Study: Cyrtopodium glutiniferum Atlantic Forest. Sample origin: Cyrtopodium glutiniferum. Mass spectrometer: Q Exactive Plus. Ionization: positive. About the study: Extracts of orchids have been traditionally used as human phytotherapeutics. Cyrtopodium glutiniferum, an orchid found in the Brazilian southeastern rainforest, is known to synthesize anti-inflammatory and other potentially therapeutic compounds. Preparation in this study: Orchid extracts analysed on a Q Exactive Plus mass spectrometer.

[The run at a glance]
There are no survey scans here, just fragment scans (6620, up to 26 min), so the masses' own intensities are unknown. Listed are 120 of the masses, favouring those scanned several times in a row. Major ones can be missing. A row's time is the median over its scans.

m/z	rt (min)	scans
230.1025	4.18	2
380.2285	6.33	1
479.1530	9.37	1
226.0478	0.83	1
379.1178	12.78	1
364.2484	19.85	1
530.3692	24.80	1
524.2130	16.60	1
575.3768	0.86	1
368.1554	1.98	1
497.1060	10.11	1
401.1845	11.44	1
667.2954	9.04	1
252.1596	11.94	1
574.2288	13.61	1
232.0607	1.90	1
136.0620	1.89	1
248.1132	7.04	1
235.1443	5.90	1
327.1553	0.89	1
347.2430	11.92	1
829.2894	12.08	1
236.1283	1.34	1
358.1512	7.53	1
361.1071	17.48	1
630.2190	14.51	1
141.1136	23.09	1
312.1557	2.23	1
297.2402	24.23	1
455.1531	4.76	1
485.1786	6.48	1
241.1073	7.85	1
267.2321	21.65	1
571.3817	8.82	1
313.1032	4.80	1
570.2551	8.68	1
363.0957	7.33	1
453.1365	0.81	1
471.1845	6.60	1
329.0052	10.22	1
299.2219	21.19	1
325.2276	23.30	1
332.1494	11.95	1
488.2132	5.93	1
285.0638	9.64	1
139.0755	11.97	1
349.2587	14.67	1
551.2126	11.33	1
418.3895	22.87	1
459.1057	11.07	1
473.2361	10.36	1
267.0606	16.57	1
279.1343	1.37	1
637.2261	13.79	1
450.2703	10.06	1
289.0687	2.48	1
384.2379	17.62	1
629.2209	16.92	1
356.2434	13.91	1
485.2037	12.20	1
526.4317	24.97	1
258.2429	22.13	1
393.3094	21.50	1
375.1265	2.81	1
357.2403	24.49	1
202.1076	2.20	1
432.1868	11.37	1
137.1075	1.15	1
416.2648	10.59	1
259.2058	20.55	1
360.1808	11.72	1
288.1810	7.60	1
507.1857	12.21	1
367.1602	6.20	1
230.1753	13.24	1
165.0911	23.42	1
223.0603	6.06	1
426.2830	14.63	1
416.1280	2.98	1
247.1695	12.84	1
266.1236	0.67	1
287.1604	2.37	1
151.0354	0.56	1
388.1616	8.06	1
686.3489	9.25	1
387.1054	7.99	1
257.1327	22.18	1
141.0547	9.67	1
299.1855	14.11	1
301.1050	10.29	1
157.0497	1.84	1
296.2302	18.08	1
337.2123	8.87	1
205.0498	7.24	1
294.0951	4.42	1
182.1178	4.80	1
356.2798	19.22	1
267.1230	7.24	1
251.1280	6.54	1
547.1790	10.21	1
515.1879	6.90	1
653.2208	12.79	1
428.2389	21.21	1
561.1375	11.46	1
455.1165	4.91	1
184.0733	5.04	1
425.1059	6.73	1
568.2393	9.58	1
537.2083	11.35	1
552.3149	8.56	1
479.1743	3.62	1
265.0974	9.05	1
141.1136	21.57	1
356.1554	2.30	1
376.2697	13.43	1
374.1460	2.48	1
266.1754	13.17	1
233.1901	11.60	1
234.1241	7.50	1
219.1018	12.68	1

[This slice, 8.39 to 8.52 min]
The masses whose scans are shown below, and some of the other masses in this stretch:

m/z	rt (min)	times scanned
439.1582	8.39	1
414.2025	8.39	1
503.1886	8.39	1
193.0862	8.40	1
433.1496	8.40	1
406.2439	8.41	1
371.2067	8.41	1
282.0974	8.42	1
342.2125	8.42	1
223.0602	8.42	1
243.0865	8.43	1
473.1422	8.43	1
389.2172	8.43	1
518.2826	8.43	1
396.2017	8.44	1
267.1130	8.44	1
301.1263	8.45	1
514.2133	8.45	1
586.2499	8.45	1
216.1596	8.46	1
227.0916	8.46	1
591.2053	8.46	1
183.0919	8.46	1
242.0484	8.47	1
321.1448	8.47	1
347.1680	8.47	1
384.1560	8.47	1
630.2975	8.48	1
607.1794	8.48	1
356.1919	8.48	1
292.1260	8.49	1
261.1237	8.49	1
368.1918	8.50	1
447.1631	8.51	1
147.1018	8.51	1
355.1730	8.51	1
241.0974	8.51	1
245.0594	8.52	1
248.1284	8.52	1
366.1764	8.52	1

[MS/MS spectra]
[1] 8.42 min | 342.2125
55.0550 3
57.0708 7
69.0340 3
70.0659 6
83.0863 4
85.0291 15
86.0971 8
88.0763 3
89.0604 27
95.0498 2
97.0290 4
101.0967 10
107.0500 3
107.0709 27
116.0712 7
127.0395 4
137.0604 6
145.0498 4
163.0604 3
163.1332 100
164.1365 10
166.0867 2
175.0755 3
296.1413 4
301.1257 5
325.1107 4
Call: Likely CCCCOCCOCCOC1OC(CO)C(O)C(O)C1O or a close isomer (C14H28O8, [M+NH4]+).
Assigned peaks:
- 163.1332 C8H19O3+
- 145.0498 C6H9O4+
- 137.0604 C8H9O2+
- 127.0395 C6H7O3+
- 107.0709 C4H11O3+
- 101.0967 C6H13O+
- 89.0604 C4H9O2+
- 85.0291 C4H5O2+
- 83.0863 C6H11+
- 57.0708 C4H9+

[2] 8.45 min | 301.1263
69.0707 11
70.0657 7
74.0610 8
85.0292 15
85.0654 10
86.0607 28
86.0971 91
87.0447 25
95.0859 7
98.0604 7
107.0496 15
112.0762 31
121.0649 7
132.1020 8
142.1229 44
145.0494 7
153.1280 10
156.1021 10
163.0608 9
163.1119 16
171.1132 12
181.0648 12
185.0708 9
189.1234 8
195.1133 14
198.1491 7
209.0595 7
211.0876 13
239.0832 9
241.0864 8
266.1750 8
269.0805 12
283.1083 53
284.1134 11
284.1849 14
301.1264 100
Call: Low-mass fragments fit 171.1132 C8H15N2O2+, 163.1119 C11H15O+, 163.0608 C6H11O5+, 156.1021 C8H14NO2+, 142.1229 C8H16NO+, 132.1020 C6H14NO2+, 121.0649 C8H9O+, 112.0762 C6H10NO+, 107.0496 C7H7O+, 98.0604 C5H8NO+, 95.0859 C7H11+, 87.0447 C4H7O2+, 86.0971 C5H12N+, 86.0607 C4H8NO+, 85.0654 C5H9O+, 85.0292 C4H5O2+, 70.0657 C4H8N+. Possible markers: 86.0971 (leucine or isoleucine immonium). No confident formula. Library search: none.

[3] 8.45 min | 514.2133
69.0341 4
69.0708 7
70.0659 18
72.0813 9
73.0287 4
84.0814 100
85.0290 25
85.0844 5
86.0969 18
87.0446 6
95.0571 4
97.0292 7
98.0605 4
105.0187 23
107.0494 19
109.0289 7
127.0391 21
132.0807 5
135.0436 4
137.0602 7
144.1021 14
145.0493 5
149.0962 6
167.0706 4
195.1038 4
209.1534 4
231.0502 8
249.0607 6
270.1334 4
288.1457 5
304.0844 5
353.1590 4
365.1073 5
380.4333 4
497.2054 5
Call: The ion is C20H36NO14+.
Assigned peaks:
- 288.1457 C13H22NO6+
- 249.0607 C9H13O8+
- 231.0502 C9H11O7+
- 167.0706 C9H11O3+
- 149.0962 C10H13O+
- 145.0493 C6H9O4+
- 137.0602 C8H9O2+
- 127.0391 C6H7O3+
- 109.0289 C6H5O2+
- 107.0494 C7H7O+
- 105.0187 C3H5O4+
- 97.0292 C5H5O2+
- 87.0446 C4H7O2+
- 85.0290 C4H5O2+
- 73.0287 C3H5O2+
- 69.0708 C5H9+
- 69.0341 C4H5O+

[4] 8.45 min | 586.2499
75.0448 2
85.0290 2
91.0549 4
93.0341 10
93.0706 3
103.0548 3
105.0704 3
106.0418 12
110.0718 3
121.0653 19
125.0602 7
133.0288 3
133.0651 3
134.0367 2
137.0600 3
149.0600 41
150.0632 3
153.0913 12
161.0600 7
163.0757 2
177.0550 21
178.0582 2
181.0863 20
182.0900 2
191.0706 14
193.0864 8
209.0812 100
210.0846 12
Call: [M+NH4]+ of C27H36O13; a weak lead is Citrusin B, COc1cc(C(O)C(CO)Oc2c(OC)cc(C=CCO)cc2OC)ccc1OC1OC(CO)C(O)C(O)C1O or something close to it.
Chance of each structure for C27H36O13 [M+NH4]+:
- Citrusin B, COc1cc(C(O)C(CO)Oc2c(OC)cc(C=CCO)cc2OC)ccc1OC1OC(CO)C(O)C(O)C1O (0.30)
- Guaiacylglycerol beta-sinapyl ether 7-O-glucoside, COc1cc(C(OC2OC(CO)C(O)C(O)C2O)C(CO)Oc2c(OC)cc(C=CCO)cc2OC)ccc1O (0.11)
- COc1cc(C(O)C(CO)Oc2c(OC)cc(C=CCOC3OC(CO)C(O)C(O)C3O)cc2OC)ccc1O (0.03)
- not listed (0.56)
Assigned peaks:
- 209.0812 C11H13O4+
- 193.0864 C11H13O3+
- 191.0706 C11H11O3+
- 181.0863 C10H13O3+
- 177.0550 C10H9O3+
- 161.0600 C10H9O2+
- 153.0913 C9H13O2+
- 149.0600 C9H9O2+
- 125.0602 C7H9O2+
- 121.0653 C8H9O+
- 106.0418 C7H6O+•
- 93.0341 C6H5O+

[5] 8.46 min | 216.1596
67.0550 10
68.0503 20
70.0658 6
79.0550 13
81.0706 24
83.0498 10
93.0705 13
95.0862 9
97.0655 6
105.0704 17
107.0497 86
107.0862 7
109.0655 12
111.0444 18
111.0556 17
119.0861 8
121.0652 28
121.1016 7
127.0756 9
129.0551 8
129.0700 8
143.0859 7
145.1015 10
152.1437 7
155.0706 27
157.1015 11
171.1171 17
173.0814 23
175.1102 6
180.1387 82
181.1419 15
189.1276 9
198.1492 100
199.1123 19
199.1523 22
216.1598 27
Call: Likely formula C11H21NO3 ([M+H]+, ion C11H22NO3+).
Assigned peaks:
- 216.1598 C11H22NO3+ precursor
- 198.1492 C11H20NO2+ (loss of H2O)
- 180.1387 C11H18NO+ (loss of 2 H2O)
- 152.1437 C10H18N+ (loss of CH2O2 + H2O)
- 145.1015 C11H13+
- 129.0551 C6H9O3+ (loss of C5H13N)
- 127.0756 C7H11O2+ (loss of C4H11NO)
- 121.1016 C9H13+
- 121.0652 C8H9O+
- 119.0861 C9H11+
- 111.0444 C6H7O2+
- 109.0655 C7H9O+
- 107.0862 C8H11+
- 107.0497 C7H7O+
- 105.0704 C8H9+
- 97.0655 C6H9O+
- 95.0862 C7H11+
- 93.0705 C7H9+
- 83.0498 C5H7O+
- 81.0706 C6H9+
- 79.0550 C6H7+
- 70.0658 C4H8N+
- 68.0503 C4H6N+
- 67.0550 C5H7+

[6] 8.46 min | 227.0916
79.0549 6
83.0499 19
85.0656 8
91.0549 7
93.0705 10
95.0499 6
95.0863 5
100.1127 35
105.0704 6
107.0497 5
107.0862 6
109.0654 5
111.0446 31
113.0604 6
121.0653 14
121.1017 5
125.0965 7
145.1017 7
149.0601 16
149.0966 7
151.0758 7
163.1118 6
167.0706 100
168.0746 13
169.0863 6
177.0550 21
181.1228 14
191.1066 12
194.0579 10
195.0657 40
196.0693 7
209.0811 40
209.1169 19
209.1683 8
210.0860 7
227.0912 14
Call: The ion is C11H15O5+.
Assigned peaks:
- 227.0912 C11H15O5+ precursor
- 209.0811 C11H13O4+ (loss of H2O)
- 195.0657 C10H11O4+ (loss of CH4O)
- 177.0550 C10H9O3+
- 169.0863 C9H13O3+ (loss of C2H2O2)
- 167.0706 C9H11O3+ (loss of C2H4O2)
- 151.0758 C9H11O2+ (loss of C2H4O3)
- 149.0966 C10H13O+ (loss of CH2O4)
- 149.0601 C9H9O2+ (loss of C2H6O3)
- 125.0965 C8H13O+
- 121.1017 C9H13+
- 121.0653 C8H9O+
- 113.0604 C6H9O2+
- 111.0446 C6H7O2+
- 109.0654 C7H9O+
- 107.0862 C8H11+
- 107.0497 C7H7O+
- 105.0704 C8H9+
- 95.0863 C7H11+
- 95.0499 C6H7O+
- 93.0705 C7H9+
- 91.0549 C7H7+
- 85.0656 C5H9O+
- 83.0499 C5H7O+
- 79.0549 C6H7+

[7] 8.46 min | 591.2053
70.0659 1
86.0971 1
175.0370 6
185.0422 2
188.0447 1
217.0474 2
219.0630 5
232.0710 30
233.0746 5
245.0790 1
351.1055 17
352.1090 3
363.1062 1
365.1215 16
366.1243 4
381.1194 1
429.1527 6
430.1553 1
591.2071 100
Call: Elutes with scan 4, and together they fit one molecule, C27H36O13, as [M+NH4]+ there and [M+Na]+ here. [M+Na]+ of C27H36O13; a weak lead is Citrusin B, COc1cc(C(O)C(CO)Oc2c(OC)cc(C=CCO)cc2OC)ccc1OC1OC(CO)C(O)C(O)C1O or something close to it. Likely class: Lignan glycosides.
Assigned peaks:
- 591.2071 C27H36NaO13+ precursor
- 429.1527 C21H26NaO8+
- 365.1215 C16H22NaO8+
- 351.1055 C15H20NaO8+
- 232.0710 C11H13NaO4+•
- 219.0630 C10H12NaO4+
- 217.0474 C10H10NaO4+
- 185.0422 C6H10NaO5+
- 175.0370 C8H8NaO3+

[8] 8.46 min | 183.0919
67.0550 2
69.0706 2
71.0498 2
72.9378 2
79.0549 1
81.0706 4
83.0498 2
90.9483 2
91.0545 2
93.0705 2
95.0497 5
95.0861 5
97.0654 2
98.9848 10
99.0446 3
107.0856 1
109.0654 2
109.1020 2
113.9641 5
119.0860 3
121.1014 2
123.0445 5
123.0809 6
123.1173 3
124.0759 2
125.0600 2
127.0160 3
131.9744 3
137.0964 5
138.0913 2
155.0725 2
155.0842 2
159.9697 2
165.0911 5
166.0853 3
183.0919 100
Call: Low-mass fragments fit 121.1014 C9H13+, 119.0860 C9H11+, 107.0856 C8H11+, 91.0545 C7H7+, 81.0706 C6H9+. Possible markers: 91.0545 (benzyl or tropylium). No confident formula. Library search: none.

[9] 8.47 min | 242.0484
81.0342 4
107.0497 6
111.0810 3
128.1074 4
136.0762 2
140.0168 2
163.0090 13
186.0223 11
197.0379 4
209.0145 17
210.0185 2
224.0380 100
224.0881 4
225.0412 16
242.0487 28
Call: C10H12NO4S+ fits the precursor's mass; [M+H]+ of C10H11NO4S. Structure not assigned.
Assigned peaks:
- 242.0487 C10H12NO4S+ precursor
- 224.0380 C10H10NO3S+ (loss of H2O)
- 209.0145 C9H7NO3S+•
- 186.0223 C7H8NO3S+ (loss of C3H4O)
- 163.0090 C8H5NOS+•
- 107.0497 C7H7O+
- 81.0342 C5H5O+

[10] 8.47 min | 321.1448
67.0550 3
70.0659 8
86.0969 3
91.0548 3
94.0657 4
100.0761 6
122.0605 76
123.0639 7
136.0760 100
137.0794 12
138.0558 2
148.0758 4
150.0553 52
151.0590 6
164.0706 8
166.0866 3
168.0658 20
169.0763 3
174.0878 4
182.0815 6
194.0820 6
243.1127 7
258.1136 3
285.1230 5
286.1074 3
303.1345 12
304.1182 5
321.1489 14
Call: Tentative composition C16H21N2O5+.
Chance of each structure for C16H20N2O5 [M+H]+:
- CC1=C(O)C(=CO)C(CO)=CN1Cc1cnc(C)c(O)c1CO (0.07)
- Cc1ncc(Cc2nc(C)c(O)c(CO)c2CO)c(CO)c1O (0.04)
- Cc1ncc(CO)c(Cc2nc(C)c(O)c(CO)c2CO)c1O (0.04)
- CC1=C(O)C(=CO)C(CO)=CN1Cc1c(CO)cnc(C)c1O (0.03)
- not listed (0.82)
Assigned peaks:
- 321.1489 C16H21N2O5+ precursor
- 304.1182 C16H18NO5+ (loss of NH3)
- 303.1345 C16H19N2O4+ (loss of H2O)
- 194.0820 C10H12NO3+
- 182.0815 C9H12NO3+
- 168.0658 C8H10NO3+
- 164.0706 C9H10NO2+
- 150.0553 C8H8NO2+
- 148.0758 C9H10NO+
- 136.0760 C8H10NO+
- 122.0605 C7H8NO+
- 100.0761 C5H10NO+
- 94.0657 C6H8N+
- 70.0659 C4H8N+

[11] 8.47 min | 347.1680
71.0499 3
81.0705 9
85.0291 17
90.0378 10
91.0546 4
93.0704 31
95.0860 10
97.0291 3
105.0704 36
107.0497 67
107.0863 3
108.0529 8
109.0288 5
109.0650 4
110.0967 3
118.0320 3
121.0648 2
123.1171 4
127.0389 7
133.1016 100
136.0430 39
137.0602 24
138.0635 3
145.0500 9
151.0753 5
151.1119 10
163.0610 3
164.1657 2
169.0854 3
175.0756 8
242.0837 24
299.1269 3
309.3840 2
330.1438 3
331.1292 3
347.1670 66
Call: Appears at about the same time as scan 1, and the two masses fit one molecule, C14H28O8, as [M+NH4]+ there and [M+Na]+ here. So this ion is probably C14H28NaO8+.
Assigned peaks:
- 347.1670 C14H28NaO8+ precursor
- 175.0756 C11H11O2+
- 151.1119 C10H15O+
- 151.0753 C9H11O2+
- 145.0500 C6H9O4+
- 137.0602 C8H9O2+
- 133.1016 C10H13+
- 127.0389 C6H7O3+
- 109.0650 C7H9O+
- 109.0288 C6H5O2+
- 107.0497 C7H7O+
- 105.0704 C8H9+
- 95.0860 C7H11+
- 93.0704 C7H9+
- 91.0546 C7H7+
- 85.0291 C4H5O2+
- 81.0705 C6H9+

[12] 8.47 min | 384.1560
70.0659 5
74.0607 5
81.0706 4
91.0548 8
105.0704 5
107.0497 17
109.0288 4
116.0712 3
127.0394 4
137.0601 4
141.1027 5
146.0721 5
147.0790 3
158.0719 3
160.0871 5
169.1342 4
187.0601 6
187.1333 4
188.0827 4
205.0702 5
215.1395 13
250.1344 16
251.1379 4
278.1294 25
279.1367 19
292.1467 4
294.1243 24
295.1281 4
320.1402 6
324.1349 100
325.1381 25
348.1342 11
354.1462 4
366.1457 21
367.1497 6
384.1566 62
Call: Tentative composition C20H22N3O5+.
Assigned peaks:
- 384.1566 C20H22N3O5+ precursor
- 366.1457 C20H20N3O4+ (loss of H2O)
- 354.1462 C19H20N3O4+ (loss of CH2O)
- 324.1349 C18H18N3O3+ (loss of C2H4O2)
- 320.1402 C19H18N3O2+ (loss of CH2O2 + H2O)
- 294.1243 C17H16N3O2+ (loss of C3H6O3)
- 278.1294 C17H16N3O+
- 250.1344 C16H16N3+
- 187.0601 C8H11O5+
- 160.0871 C9H10N3+
- 146.0721 C8H8N3+
- 141.1027 C7H13N2O+
- 137.0601 C8H9O2+
- 127.0394 C6H7O3+
- 107.0497 C7H7O+
- 105.0704 C8H9+
- 91.0548 C7H7+
- 74.0607 C3H8NO+
- 70.0659 C4H8N+

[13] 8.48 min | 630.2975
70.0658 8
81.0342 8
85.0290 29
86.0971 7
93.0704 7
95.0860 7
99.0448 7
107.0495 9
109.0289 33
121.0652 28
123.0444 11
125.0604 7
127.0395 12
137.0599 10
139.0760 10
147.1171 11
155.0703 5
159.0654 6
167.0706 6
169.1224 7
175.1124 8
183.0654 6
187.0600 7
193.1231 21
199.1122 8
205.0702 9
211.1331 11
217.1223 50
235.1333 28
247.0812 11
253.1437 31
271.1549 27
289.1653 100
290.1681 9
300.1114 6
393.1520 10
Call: Likely formula C26H44O16 ([M+NH4]+, ion C26H48NO16+).
Chance of each structure for C26H44O16 [M+NH4]+:
- CC(CC=CCC(C)C(CC(=O)O)OC1OC(CO)C(O)C(O)C1O)C(CC(=O)O)OC1OC(CO)C(O)C(O)C1O (0.16)
- not listed (0.84)
Assigned peaks:
- 289.1653 C14H25O6+
- 271.1549 C14H23O5+
- 253.1437 C14H21O4+
- 235.1333 C14H19O3+
- 217.1223 C14H17O2+
- 211.1331 C12H19O3+
- 199.1122 C14H15O+
- 193.1231 C12H17O2+
- 187.0600 C8H11O5+
- 183.0654 C9H11O4+
- 175.1124 C12H15O+
- 169.1224 C10H17O2+
- 167.0706 C9H11O3+
- 159.0654 C7H11O4+
- 155.0703 C8H11O3+
- 147.1171 C11H15+
- 139.0760 C8H11O2+
- 137.0599 C8H9O2+
- 127.0395 C6H7O3+
- 125.0604 C7H9O2+
- 123.0444 C7H7O2+
- 121.0652 C8H9O+
- 109.0289 C6H5O2+
- 107.0495 C7H7O+
- 99.0448 C5H7O2+
- 95.0860 C7H11+
- 93.0704 C7H9+
- 85.0290 C4H5O2+
- 81.0342 C5H5O+

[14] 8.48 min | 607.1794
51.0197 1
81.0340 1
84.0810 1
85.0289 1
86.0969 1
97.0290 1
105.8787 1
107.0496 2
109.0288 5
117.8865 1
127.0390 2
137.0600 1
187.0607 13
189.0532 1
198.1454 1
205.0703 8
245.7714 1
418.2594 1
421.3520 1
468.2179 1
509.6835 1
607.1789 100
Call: Appears at about the same time as scan 4, and together they fit one molecule, C27H36O13, as [M+NH4]+ there and [M+K]+ here. Going by this scan only: Low-mass fragments fit 109.0288 C6H5O2+, 107.0496 C7H7O+, 97.0290 C5H5O2+, 86.0969 C5H12N+, 85.0289 C4H5O2+, 84.0810 C5H10N+, 81.0340 C5H5O+. No confident formula. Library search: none.

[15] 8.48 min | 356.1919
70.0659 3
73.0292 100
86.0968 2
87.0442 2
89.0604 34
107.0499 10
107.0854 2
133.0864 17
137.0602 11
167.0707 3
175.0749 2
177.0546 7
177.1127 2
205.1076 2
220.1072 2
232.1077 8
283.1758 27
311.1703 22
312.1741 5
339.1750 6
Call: Likely formula C14H26O9 ([M+NH4]+, ion C14H30NO9+).
Chance of each structure for C14H26O9 [M+NH4]+:
- O=C(O)CCOCCOCCOCCOCCOCCC(=O)O (0.19)
- O=COCCOCCOCCOCCOCCOCCOC=O (in silico) (0.14)
- not listed (0.67)
Assigned peaks:
- 311.1703 C13H27O8+ (loss of CH3NO)
- 283.1758 C12H27O7+ (loss of C2H3NO2)
- 177.0546 C10H9O3+
- 137.0602 C8H9O2+
- 133.0864 C6H13O3+
- 107.0499 C7H7O+
- 89.0604 C4H9O2+
- 73.0292 C3H5O2+

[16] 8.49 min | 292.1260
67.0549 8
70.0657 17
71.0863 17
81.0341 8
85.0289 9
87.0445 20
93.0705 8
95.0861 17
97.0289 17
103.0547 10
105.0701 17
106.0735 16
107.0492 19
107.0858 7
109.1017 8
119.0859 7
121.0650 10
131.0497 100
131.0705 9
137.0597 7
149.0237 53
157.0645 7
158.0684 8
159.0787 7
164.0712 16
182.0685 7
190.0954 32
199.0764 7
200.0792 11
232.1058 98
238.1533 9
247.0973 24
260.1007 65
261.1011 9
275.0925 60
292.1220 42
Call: Losses from the precursor: CH4O to 260.1007, C2H4O2 to 232.1058. Low-mass fragments fit 131.0705 C6H11O3+, 121.0650 C8H9O+, 109.1017 C8H13+, 107.0858 C8H11+, 107.0492 C7H7O+, 105.0701 C8H9+, 103.0547 C8H7+, 97.0289 C5H5O2+, 95.0861 C7H11+, 93.0705 C7H9+, 87.0445 C4H7O2+, 85.0289 C4H5O2+, 81.0341 C5H5O+, 70.0657 C4H8N+, 67.0549 C5H7+. Possible markers: 70.0657 (proline immonium). No confident formula. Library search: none.

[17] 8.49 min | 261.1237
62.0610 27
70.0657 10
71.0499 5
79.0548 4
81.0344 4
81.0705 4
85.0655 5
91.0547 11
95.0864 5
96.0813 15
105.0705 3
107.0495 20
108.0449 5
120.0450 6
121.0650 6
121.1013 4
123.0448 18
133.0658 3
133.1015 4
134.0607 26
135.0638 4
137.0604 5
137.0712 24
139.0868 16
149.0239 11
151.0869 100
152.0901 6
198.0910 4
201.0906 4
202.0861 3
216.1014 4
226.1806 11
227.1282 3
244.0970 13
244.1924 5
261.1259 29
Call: Likely formula C14H16N2O3 ([M+H]+, ion C14H17N2O3+).
Chance of each structure for C14H16N2O3 [M+H]+:
- cyclo(tyrosyl-prolyl), O=C1NC(Cc2ccc(O)cc2)C(=O)N2CCCC12 (0.13)
- not listed (0.87)
Assigned peaks:
- 261.1259 C14H17N2O3+ precursor
- 244.0970 C14H14NO3+ (loss of NH3)
- 151.0869 C8H11N2O+
- 149.0239 C8H5O3+
- 139.0868 C7H11N2O+
- 137.0712 C7H9N2O+
- 137.0604 C8H9O2+
- 134.0607 C8H8NO+
- 133.1015 C10H13+
- 123.0448 C7H7O2+
- 121.0650 C8H9O+
- 120.0450 C7H6NO+
- 108.0449 C6H6NO+
- 107.0495 C7H7O+
- 96.0813 C6H10N+
- 95.0864 C7H11+
- 91.0547 C7H7+
- 85.0655 C5H9O+
- 81.0705 C6H9+
- 81.0344 C5H5O+
- 71.0499 C4H7O+
- 70.0657 C4H8N+
- 62.0610 C2H8NO+

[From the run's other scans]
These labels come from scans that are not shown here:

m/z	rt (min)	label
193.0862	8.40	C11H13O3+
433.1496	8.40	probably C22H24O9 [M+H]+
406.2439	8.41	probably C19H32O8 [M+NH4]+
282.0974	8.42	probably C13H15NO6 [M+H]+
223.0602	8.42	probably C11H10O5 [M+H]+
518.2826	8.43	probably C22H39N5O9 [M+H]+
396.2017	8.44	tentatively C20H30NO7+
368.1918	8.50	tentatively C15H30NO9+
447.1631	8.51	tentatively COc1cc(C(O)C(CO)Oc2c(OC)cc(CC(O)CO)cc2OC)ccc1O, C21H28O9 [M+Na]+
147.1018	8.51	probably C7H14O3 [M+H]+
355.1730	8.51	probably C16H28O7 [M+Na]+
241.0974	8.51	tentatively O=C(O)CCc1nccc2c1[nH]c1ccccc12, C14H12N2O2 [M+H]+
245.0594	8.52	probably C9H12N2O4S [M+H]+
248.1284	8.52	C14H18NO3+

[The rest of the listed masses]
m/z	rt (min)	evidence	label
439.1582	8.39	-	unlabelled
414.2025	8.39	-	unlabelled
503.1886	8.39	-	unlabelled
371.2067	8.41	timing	probably [M+H-H2O]+ of the molecule that gives 406.2439 (C19H32O8)
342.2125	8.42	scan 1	likely CCCCOCCOCCOC1OC(CO)C(O)C(O)C1O or an isomer, C14H28O8 [M+NH4]+, usually a lab contaminant
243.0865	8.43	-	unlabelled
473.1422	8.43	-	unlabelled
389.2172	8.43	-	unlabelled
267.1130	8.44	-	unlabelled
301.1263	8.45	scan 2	unlabelled
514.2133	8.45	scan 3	C20H36NO14+
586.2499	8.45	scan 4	tentatively Citrusin B or an isomer, C27H36O13 [M+NH4]+
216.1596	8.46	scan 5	probably C11H21NO3 [M+H]+
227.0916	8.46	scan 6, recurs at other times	C11H15O5+ (perhaps background, or a peak's tail)
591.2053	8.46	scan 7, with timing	probably [M+Na]+ of the molecule that gives 586.2499 (tentatively Citrusin B or an isomer)
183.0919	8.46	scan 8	unlabelled
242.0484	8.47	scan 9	probably C10H11NO4S [M+H]+
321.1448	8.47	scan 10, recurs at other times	tentatively C16H21N2O5+ (perhaps background, or a peak's tail)
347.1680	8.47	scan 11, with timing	probably [M+Na]+ of the molecule that gives 342.2125 (likely CCCCOCCOCCOC1OC(CO)C(O)C(O)C1O or an isomer), usually a lab contaminant
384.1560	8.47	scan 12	tentatively C20H22N3O5+
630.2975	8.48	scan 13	probably C26H44O16 [M+NH4]+
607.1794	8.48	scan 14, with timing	probably [M+K]+ of the molecule that gives 586.2499 (tentatively Citrusin B or an isomer)
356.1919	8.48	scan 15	probably C14H26O9 [M+NH4]+
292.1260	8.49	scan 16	unlabelled
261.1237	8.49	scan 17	probably C14H16N2O3 [M+H]+
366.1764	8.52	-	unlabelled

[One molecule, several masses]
- At 8.41 min, 2 masses probably come from one molecule, C19H32O8: 406.2439 [M+NH4]+ and 371.2067 [M+H-H2O]+.
- At 8.42 min, 2 masses probably come from one molecule, likely CCCCOCCOCCOC1OC(CO)C(O)C(O)C1O or an isomer (C14H28O8), usually a lab contaminant: 342.2125 [M+NH4]+ and 347.1680 [M+Na]+.
- At 8.45 min, 3 masses probably come from one molecule, tentatively Citrusin B or an isomer (C27H36O13): 586.2499 [M+NH4]+, 591.2053 [M+Na]+ and 607.1794 [M+K]+.